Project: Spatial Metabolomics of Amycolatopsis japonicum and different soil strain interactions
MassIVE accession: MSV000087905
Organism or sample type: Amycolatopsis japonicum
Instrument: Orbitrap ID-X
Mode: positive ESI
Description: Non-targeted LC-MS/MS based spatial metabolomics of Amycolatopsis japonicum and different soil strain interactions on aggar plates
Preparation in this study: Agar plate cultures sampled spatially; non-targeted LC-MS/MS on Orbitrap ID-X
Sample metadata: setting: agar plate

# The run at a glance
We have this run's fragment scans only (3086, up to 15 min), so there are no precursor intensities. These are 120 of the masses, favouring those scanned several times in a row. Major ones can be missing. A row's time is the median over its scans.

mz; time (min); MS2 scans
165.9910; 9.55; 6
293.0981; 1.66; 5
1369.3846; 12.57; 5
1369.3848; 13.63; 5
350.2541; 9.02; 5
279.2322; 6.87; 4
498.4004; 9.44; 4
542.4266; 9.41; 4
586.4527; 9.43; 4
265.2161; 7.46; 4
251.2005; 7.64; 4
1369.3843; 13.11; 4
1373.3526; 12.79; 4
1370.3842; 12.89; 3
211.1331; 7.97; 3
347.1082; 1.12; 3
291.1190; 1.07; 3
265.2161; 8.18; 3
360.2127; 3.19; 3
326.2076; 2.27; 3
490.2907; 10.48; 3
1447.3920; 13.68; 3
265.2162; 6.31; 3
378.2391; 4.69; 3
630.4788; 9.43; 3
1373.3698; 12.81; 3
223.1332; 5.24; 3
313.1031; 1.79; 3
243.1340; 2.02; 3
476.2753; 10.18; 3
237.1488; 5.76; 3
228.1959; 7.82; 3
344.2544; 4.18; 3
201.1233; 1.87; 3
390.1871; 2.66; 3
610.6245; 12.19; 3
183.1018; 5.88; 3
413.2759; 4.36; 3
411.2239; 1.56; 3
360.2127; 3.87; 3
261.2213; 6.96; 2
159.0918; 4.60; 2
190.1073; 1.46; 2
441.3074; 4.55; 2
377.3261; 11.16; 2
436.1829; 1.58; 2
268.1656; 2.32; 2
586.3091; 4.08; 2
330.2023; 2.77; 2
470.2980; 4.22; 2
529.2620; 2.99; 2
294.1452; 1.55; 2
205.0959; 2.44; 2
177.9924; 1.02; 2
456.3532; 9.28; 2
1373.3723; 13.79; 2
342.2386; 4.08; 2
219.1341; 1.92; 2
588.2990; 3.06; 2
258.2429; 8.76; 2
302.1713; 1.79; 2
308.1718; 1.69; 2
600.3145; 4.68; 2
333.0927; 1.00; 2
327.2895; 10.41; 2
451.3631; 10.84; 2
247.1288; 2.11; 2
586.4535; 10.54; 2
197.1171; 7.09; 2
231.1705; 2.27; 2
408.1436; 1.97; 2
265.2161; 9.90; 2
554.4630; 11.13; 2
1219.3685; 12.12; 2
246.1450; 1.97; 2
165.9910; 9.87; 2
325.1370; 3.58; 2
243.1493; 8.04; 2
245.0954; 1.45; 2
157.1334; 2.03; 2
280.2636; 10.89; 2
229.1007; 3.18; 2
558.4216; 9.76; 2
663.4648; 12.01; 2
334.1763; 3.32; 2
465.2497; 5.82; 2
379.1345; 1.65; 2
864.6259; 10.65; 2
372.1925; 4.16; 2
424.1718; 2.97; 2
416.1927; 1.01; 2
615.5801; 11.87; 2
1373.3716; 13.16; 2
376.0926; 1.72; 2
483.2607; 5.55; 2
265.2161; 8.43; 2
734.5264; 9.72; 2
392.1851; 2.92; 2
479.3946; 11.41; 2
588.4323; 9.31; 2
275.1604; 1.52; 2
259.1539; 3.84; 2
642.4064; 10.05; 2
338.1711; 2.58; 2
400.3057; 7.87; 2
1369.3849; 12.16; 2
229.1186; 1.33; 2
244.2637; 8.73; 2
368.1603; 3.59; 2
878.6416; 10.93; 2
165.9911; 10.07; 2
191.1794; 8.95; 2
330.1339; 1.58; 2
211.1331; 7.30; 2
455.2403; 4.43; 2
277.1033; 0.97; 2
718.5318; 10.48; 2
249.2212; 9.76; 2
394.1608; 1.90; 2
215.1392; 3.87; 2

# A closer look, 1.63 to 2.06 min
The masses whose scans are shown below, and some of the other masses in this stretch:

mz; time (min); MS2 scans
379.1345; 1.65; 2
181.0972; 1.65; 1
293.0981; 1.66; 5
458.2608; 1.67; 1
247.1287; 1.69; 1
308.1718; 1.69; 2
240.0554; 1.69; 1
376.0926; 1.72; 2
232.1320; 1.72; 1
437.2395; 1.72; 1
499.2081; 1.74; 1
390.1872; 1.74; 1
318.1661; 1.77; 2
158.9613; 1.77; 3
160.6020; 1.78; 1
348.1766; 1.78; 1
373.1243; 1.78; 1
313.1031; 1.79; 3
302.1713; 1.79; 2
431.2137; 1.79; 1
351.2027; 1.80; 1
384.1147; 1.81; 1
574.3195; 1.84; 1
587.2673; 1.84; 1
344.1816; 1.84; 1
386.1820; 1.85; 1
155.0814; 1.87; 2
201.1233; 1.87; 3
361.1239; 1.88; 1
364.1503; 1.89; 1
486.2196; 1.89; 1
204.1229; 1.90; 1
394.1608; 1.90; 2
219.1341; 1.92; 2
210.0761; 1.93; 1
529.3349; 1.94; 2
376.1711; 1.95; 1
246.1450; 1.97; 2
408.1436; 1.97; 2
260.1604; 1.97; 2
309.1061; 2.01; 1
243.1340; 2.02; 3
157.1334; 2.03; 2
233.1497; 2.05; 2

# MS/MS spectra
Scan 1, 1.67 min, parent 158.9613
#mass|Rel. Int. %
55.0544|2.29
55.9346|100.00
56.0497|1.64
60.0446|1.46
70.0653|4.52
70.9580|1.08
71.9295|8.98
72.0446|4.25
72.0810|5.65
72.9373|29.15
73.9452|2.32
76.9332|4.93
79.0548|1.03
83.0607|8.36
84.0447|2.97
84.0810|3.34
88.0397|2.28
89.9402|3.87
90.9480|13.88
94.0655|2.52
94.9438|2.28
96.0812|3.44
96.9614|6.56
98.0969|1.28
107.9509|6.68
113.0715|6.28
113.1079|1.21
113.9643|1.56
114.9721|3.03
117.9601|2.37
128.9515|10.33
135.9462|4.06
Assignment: Reads as salt cluster ion. Estimated probability 0.80.

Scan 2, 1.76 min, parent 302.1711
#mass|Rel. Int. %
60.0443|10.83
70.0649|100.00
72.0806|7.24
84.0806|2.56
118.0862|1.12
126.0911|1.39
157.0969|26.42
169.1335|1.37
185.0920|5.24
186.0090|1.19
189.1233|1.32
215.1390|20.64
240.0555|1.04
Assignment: [M+H]+ of C13H23N3O5; probably Ser-Pro-Val, CC(C)C(NC(=O)C1CCCN1C(=O)C(N)CO)C(=O)O or a near isomer. Estimated probability 0.73. Class: Carboxylic acids and derivatives.
Peak formulas, by exact mass: 215.1390: C10H19N2O3+ loss of C3H5NO2; 185.0920: C8H13N2O3+; 157.0969: C7H13N2O2+; 72.0806: C4H10N+; 70.0649: C4H8N+; 60.0443: C2H6NO+

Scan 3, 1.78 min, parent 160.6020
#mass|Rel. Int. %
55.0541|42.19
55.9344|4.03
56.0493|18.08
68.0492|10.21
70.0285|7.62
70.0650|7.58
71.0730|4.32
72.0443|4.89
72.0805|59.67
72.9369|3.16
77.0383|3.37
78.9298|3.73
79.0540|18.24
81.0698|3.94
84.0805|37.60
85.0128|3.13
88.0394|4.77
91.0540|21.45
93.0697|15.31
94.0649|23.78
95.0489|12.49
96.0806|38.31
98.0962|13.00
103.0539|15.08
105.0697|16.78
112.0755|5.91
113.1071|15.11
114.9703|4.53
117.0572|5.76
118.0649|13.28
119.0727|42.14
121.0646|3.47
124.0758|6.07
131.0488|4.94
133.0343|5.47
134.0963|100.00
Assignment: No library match. No formula scored well.

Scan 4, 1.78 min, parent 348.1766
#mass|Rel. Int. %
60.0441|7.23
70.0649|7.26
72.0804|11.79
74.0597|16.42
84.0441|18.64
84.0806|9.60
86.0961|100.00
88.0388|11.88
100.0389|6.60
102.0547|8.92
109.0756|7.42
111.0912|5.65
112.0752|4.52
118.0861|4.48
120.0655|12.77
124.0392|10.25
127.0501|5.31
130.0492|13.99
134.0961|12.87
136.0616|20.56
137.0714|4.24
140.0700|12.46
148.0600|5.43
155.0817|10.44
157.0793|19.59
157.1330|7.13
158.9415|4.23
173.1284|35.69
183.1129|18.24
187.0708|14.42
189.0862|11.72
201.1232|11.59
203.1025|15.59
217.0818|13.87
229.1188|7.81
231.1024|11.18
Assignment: Best ion formula, uncertain: C14H26N3O7+. Estimated probability 0.83.
Peak formulas, by exact mass: 229.1188: C10H17N2O4+; 217.0818: C8H13N2O5+; 203.1025: C8H15N2O4+; 201.1232: C9H17N2O3+; 189.0862: C7H13N2O4+; 187.0708: C7H11N2O4+; 183.1129: C9H15N2O2+; 173.1284: C8H17N2O2+; 157.1330: C8H17N2O+; 155.0817: C7H11N2O2+; 148.0600: C5H10NO4+; 140.0700: C7H10NO2+; 137.0714: C7H9N2O+; 134.0961: C9H12N+; 130.0492: C5H8NO3+; 127.0501: C5H7N2O2+; 124.0392: C6H6NO2+; 120.0655: C4H10NO3+; 118.0861: C5H12NO2+; 112.0752: C6H10NO+; 111.0912: C6H11N2+; 109.0756: C6H9N2+; 102.0547: C4H8NO2+; 100.0389: C4H6NO2+; 88.0388: C3H6NO2+; 86.0961: C5H12N+; 84.0806: C5H10N+; 84.0441: C4H6NO+; 74.0597: C3H8NO+; 72.0804: C4H10N+; 70.0649: C4H8N+; 60.0441: C2H6NO+
Structure candidates for C14H25N3O7 [M+H]+, most likely first: Ile-Asp-Thr, CCC(C)C(N)C(=O)NC(CC(=O)O)C(=O)NC(C(=O)O)C(C)O 0.15; Leu-Asp-Thr, CC(C)CC(N)C(=O)NC(CC(=O)O)C(=O)NC(C(=O)O)C(C)O 0.10; Leu-Ser-Glu, CC(C)CC(N)C(=O)NC(CO)C(=O)NC(CCC(=O)O)C(=O)O 0.08; Ser-Leu-Glu, CC(C)CC(NC(=O)C(N)CO)C(=O)NC(CCC(=O)O)C(=O)O 0.07; Leu-Thr-Asp, CC(C)CC(N)C(=O)NC(C(=O)NC(CC(=O)O)C(=O)O)C(C)O 0.06; other 0.54

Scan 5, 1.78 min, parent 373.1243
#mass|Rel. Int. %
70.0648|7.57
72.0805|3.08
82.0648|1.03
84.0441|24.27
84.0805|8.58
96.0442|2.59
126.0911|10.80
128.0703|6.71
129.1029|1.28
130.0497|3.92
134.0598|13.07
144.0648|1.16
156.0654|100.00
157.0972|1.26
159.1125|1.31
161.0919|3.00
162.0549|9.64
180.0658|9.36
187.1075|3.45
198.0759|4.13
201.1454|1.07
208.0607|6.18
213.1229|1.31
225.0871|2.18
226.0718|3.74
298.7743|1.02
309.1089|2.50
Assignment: Best ion formula, uncertain: C15H21N2O9+. Estimated probability 0.51.
Peak formulas, by exact mass: 208.0607: C10H10NO4+; 198.0759: C9H12NO4+; 180.0658: C9H10NO3+; 162.0549: C9H8NO2+; 156.0654: C7H10NO3+; 134.0598: C8H8NO+; 128.0703: C6H10NO2+; 126.0911: C7H12NO+; 84.0805: C5H10N+; 84.0441: C4H6NO+; 70.0648: C4H8N+

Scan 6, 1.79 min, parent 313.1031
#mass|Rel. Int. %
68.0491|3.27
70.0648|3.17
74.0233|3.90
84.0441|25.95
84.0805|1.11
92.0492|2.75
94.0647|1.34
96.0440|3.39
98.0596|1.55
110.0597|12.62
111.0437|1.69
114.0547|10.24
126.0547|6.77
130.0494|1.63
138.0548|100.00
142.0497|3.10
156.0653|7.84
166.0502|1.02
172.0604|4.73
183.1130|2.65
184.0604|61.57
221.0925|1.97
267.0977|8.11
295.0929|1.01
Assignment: Composition C13H17N2O7+; not identified further. Estimated probability 0.99. Class: Carboxylic acids and derivatives.
Peak formulas, by exact mass: 267.0977: C12H15N2O5+ loss of CH2O2; 184.0604: C8H10NO4+; 172.0604: C7H10NO4+; 156.0653: C7H10NO3+; 138.0548: C7H8NO2+; 126.0547: C6H8NO2+; 114.0547: C5H8NO2+; 110.0597: C6H8NO+; 84.0441: C4H6NO+

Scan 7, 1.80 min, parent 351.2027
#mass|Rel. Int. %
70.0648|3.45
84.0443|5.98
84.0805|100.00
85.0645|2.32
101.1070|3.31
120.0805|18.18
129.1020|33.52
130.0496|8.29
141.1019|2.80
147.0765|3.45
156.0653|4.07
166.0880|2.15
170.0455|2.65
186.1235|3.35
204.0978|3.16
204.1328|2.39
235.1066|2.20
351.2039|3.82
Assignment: [M+H]+ of C17H26N4O4; probably Lys-Gly-Phe, NCCCCC(N)C(=O)NCC(=O)NC(Cc1ccccc1)C(=O)O or a near isomer. Estimated probability 0.73. Class: Polypeptides.
Peak formulas, by exact mass: 351.2039: C17H27N4O4+ (precursor); 156.0653: C7H10NO3+; 130.0496: C5H8NO3+; 129.1020: C6H13N2O+; 120.0805: C8H10N+; 84.0805: C5H10N+; 84.0443: C4H6NO+

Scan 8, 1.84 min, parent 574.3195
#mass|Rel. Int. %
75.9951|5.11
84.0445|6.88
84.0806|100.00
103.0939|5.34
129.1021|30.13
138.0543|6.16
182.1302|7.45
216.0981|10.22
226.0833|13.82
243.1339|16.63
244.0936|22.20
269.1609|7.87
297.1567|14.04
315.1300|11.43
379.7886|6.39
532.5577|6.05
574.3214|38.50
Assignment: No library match. No formula scored well. By mass alone: 138.0543 C7H8NO2+, 129.1021 C6H13N2O+, 84.0806 C5H10N+, 84.0445 C4H6NO+. Commonly read as 84.0806 (lysine or pipecolate immonium), though other structures fit.

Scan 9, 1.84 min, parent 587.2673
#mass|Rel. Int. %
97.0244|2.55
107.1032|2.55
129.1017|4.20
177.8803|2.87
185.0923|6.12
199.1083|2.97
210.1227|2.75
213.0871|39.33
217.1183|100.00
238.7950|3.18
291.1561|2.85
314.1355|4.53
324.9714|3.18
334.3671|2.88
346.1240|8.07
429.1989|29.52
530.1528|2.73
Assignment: Likely formula C24H38N6O11 ([M+H]+, ion C24H39N6O11+). Estimated probability 0.92. Class: Polypeptides. This scan alone may not settle the call.
Peak formulas, by exact mass: 346.1240: C13H20N3O8+; 185.0923: C8H13N2O3+; 129.1017: C6H13N2O+
Structure candidates for C24H38N6O11 [M+H]+, most likely first: CC(C)C(N)C(=O)NC(CCC(=O)O)C(=O)NC(CC(=O)O)C(=O)N1CCCC1C(=O)NC(CCC(N)=O)C(=O)O (in silico) 0.12; other 0.88

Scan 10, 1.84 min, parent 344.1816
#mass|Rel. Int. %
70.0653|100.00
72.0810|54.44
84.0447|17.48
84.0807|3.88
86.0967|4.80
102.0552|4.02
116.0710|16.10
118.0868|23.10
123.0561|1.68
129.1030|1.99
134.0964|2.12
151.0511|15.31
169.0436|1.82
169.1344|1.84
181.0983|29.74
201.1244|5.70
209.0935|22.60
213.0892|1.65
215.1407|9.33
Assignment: Likely formula C15H25N3O6 ([M+H]+, ion C15H26N3O6+). Estimated probability 0.98.
Peak formulas, by exact mass: 209.0935: C13H11N3+•; 118.0868: C5H12NO2+; 116.0710: C5H10NO2+; 102.0552: C4H8NO2+; 86.0967: C5H12N+; 84.0447: C4H6NO+; 72.0810: C4H10N+; 70.0653: C4H8N+
Structure candidates for C15H25N3O6 [M+H]+, most likely first: Glu-Pro-Val, CC(C)C(NC(=O)C1CCCN1C(=O)C(N)CCC(=O)O)C(=O)O 0.25; Glu-Val-Pro, CC(C)C(NC(=O)C(N)CCC(=O)O)C(=O)N1CCCC1C(=O)O 0.12; other 0.63

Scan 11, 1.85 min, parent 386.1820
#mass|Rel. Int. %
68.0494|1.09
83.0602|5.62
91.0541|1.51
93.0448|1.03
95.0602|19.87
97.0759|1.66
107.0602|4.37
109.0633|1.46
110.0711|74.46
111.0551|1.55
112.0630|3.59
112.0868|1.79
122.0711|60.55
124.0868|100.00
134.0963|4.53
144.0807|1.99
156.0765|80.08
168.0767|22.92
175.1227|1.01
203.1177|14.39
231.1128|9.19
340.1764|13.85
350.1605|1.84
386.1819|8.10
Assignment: Best ion formula, uncertain: C19H24N5O4+. Estimated probability 0.83.
Peak formulas, by exact mass: 386.1819: C19H24N5O4+ (precursor); 340.1764: C18H22N5O2+ loss of CH2O2; 231.1128: C13H15N2O2+; 203.1177: C12H15N2O+; 168.0767: C7H10N3O2+; 156.0765: C6H10N3O2+; 134.0963: C9H12N+; 124.0868: C6H10N3+; 122.0711: C6H8N3+; 110.0711: C5H8N3+; 107.0602: C6H7N2+; 95.0602: C5H7N2+; 83.0602: C4H7N2+

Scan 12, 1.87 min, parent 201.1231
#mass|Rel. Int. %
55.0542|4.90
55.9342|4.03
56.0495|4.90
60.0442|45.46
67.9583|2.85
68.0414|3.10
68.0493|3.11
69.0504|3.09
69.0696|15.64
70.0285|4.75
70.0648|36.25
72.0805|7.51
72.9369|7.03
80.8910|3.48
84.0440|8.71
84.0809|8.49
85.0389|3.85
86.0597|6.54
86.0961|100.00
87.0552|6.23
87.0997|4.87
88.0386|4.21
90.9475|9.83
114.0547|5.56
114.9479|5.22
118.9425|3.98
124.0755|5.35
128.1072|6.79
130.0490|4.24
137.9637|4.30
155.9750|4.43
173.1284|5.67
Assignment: Composition C9H17N2O3+; not identified further. Estimated probability 1.00.
Peak formulas, by exact mass: 173.1284: C8H17N2O2+ loss of CO; 130.0490: C5H8NO3+ loss of C4H9N; 128.1072: C7H14NO+ loss of C2H3NO2; 124.0755: C7H10NO+ loss of C2H7NO2; 114.0547: C5H8NO2+ loss of C4H9NO; 88.0386: C3H6NO2+; 87.0552: C3H7N2O+; 86.0961: C5H12N+; 86.0597: C4H8NO+; 84.0809: C5H10N+; 84.0440: C4H6NO+; 72.0805: C4H10N+; 70.0648: C4H8N+; 70.0285: C3H4NO+; 69.0696: C5H9+; 60.0442: C2H6NO+; 56.0495: C3H6N+; 55.0542: C4H7+
Structure candidates for C9H16N2O3 [M+H]+, most likely first: Cyclo-(Ile-Ser), CCC(C)C1NC(=O)C(CO)NC1=O 0.28; CC(C)CC1N=C(O)C(CO)N=C1O 0.14; other 0.58

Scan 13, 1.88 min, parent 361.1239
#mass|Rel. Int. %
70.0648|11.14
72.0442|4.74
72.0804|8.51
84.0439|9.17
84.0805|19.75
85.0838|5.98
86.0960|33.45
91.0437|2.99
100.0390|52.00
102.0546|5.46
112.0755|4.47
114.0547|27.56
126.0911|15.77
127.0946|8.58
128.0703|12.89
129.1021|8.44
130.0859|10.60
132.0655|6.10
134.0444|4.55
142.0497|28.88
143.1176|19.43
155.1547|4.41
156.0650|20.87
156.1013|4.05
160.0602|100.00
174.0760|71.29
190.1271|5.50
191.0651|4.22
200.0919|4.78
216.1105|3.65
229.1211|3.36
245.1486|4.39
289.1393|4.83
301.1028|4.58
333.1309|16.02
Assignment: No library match. Formula candidates: C14H21N2O9+, score 0.79. The first would be C14H20N2O9 as [M+H]+. Under C14H21N2O9+: peaks explained: 301.1028 C12H17N2O7+, 289.1393 C12H21N2O6+, 245.1486 C11H21N2O4+, 200.0919 C9H14NO4+, 191.0651 C6H11N2O5+, 174.0760 C7H12NO4+, 160.0602 C6H10NO4+, 156.1013 C8H14NO2+, 156.0650 C7H10NO3+, 143.1176 C7H15N2O+, 142.0497 C6H8NO3+, 134.0444 C4H8NO4+, 132.0655 C5H10NO3+, 130.0859 C6H12NO2+, 129.1021 C6H13N2O+, 128.0703 C6H10NO2+, 126.0911 C7H12NO+, 114.0547 C5H8NO2+, 112.0755 C6H10NO+, 102.0546 C4H8NO2+, 100.0390 C4H6NO2+, 86.0960 C5H12N+, 84.0805 C5H10N+, 84.0439 C4H6NO+, 72.0804 C4H10N+, 72.0442 C3H6NO+, 70.0648 C4H8N+.

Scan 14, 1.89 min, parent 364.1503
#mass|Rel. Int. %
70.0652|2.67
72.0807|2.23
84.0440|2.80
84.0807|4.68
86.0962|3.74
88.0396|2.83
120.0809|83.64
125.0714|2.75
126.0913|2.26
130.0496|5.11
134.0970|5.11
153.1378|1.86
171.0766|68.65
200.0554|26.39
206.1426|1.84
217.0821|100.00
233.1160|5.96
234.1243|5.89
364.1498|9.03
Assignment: Likely formula C17H21N3O6 ([M+H]+, ion C17H22N3O6+). Estimated probability 0.71. Class: Carboxylic acids and derivatives.
Peak formulas, by exact mass: 364.1498: C17H22N3O6+ (precursor); 233.1160: C14H17O3+; 217.0821: C8H13N2O5+; 200.0554: C8H10NO5+; 171.0766: C7H11N2O3+; 134.0970: C9H12N+; 130.0496: C5H8NO3+; 120.0809: C8H10N+; 84.0807: C5H10N+
Structure candidates for C17H21N3O6 [M+H]+, most likely first: COC(=O)C=CC(=O)NCC(NC(=O)C(N)Cc1ccccc1)C(=O)O 0.12; NC(Cc1ccccc1)C(=O)NC(CN1C(=O)CCC1C(=O)O)C(=O)O (in silico) 0.03; C=C(NC(=O)C(N)Cc1ccccc1)C(=O)NC(CCC(=O)O)C(=O)O (in silico) 0.03; other 0.82

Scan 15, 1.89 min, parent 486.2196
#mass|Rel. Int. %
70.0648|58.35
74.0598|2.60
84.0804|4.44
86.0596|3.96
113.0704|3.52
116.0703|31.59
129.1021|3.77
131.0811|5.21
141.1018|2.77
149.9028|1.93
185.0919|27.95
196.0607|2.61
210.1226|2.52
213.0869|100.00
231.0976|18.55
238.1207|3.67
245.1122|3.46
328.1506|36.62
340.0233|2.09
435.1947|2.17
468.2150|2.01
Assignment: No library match. Formula candidates: C20H32N5O9+, score 0.13. By mass alone: 131.0811 C5H11N2O2+, 116.0703 C5H10NO2+, 70.0648 C4H8N+. Commonly read as 70.0648 (proline immonium), though other structures fit.

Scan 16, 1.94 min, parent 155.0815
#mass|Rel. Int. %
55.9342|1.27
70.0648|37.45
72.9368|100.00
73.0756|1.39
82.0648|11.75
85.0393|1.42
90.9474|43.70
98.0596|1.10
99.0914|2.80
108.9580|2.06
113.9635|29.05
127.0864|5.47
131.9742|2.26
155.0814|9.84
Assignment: Best ion formula, uncertain: C7H11N2O2+. Much of the strong signal is not assigned to this ion.

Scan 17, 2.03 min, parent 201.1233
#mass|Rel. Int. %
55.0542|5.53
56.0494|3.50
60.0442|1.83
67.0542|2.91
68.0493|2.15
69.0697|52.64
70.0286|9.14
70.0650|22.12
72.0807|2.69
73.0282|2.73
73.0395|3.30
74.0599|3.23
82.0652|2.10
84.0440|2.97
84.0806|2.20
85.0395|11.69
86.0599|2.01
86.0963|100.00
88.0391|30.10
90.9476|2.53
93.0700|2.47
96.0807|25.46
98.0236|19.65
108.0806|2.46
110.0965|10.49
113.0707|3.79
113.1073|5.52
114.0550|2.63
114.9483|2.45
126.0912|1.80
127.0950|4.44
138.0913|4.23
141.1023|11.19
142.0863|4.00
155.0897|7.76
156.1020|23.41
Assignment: Composition C9H17N2O3+; not identified further. Estimated probability 0.98.
Peak formulas, by exact mass: 156.1020: C8H14NO2+ loss of CH3NO; 142.0863: C7H12NO2+ loss of C2H5NO; 141.1023: C7H13N2O+ loss of C2H4O2; 138.0913: C8H12NO+ loss of CH5NO2; 113.1073: C6H13N2+ loss of C3H4O3; 110.0965: C7H12N+ loss of C2H5NO3; 98.0236: C4H4NO2+; 96.0807: C6H10N+; 88.0391: C3H6NO2+; 86.0963: C5H12N+; 85.0395: C3H5N2O+; 70.0650: C4H8N+; 70.0286: C3H4NO+; 69.0697: C5H9+; 55.0542: C4H7+
Structure candidates for C9H16N2O3 [M+H]+, most likely first: CC(C)CC1N=C(O)C(CO)N=C1O 0.11; Cyclo-(Ile-Ser), CCC(C)C1NC(=O)C(CO)NC1=O 0.04; other 0.85

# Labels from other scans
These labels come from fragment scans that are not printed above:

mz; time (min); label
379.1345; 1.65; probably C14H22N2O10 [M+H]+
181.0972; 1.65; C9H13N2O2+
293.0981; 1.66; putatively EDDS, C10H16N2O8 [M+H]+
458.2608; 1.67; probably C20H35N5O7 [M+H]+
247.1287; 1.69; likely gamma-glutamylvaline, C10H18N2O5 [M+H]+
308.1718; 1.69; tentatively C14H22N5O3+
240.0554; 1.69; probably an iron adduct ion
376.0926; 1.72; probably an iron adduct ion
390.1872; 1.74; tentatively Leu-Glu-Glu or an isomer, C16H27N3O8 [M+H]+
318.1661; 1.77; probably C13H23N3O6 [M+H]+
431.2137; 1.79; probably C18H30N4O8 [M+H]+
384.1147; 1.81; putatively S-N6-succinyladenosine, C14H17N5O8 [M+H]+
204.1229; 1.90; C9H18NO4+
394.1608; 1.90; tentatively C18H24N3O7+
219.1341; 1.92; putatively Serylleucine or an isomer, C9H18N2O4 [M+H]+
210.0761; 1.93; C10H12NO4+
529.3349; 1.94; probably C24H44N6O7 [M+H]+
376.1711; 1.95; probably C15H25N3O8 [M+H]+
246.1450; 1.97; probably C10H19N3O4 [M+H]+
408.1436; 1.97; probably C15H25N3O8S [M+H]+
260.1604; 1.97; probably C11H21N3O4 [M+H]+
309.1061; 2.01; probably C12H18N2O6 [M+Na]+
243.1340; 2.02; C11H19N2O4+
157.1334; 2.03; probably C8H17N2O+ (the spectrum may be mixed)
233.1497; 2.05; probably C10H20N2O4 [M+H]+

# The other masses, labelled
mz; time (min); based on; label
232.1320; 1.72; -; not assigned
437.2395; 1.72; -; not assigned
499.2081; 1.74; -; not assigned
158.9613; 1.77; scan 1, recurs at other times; probably a salt cluster ion (perhaps background, or a peak's tail)
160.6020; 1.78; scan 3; not assigned
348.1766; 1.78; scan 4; tentatively C14H26N3O7+
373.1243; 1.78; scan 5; tentatively C15H21N2O9+
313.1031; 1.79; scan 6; C13H17N2O7+
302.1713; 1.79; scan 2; likely Ser-Pro-Val or an isomer, C13H23N3O5 [M+H]+
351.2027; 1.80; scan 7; likely Lys-Gly-Phe or an isomer, C17H26N4O4 [M+H]+
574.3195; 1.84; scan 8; not assigned
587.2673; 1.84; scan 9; probably C24H38N6O11 [M+H]+
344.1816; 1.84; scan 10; probably C15H25N3O6 [M+H]+
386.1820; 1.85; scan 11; tentatively C19H24N5O4+
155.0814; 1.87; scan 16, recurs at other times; tentatively C7H11N2O2+ (the spectrum may be mixed) (perhaps background, or a peak's tail)
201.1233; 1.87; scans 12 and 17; C9H17N2O3+
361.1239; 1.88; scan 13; not assigned
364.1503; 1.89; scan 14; probably C17H21N3O6 [M+H]+
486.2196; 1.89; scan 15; not assigned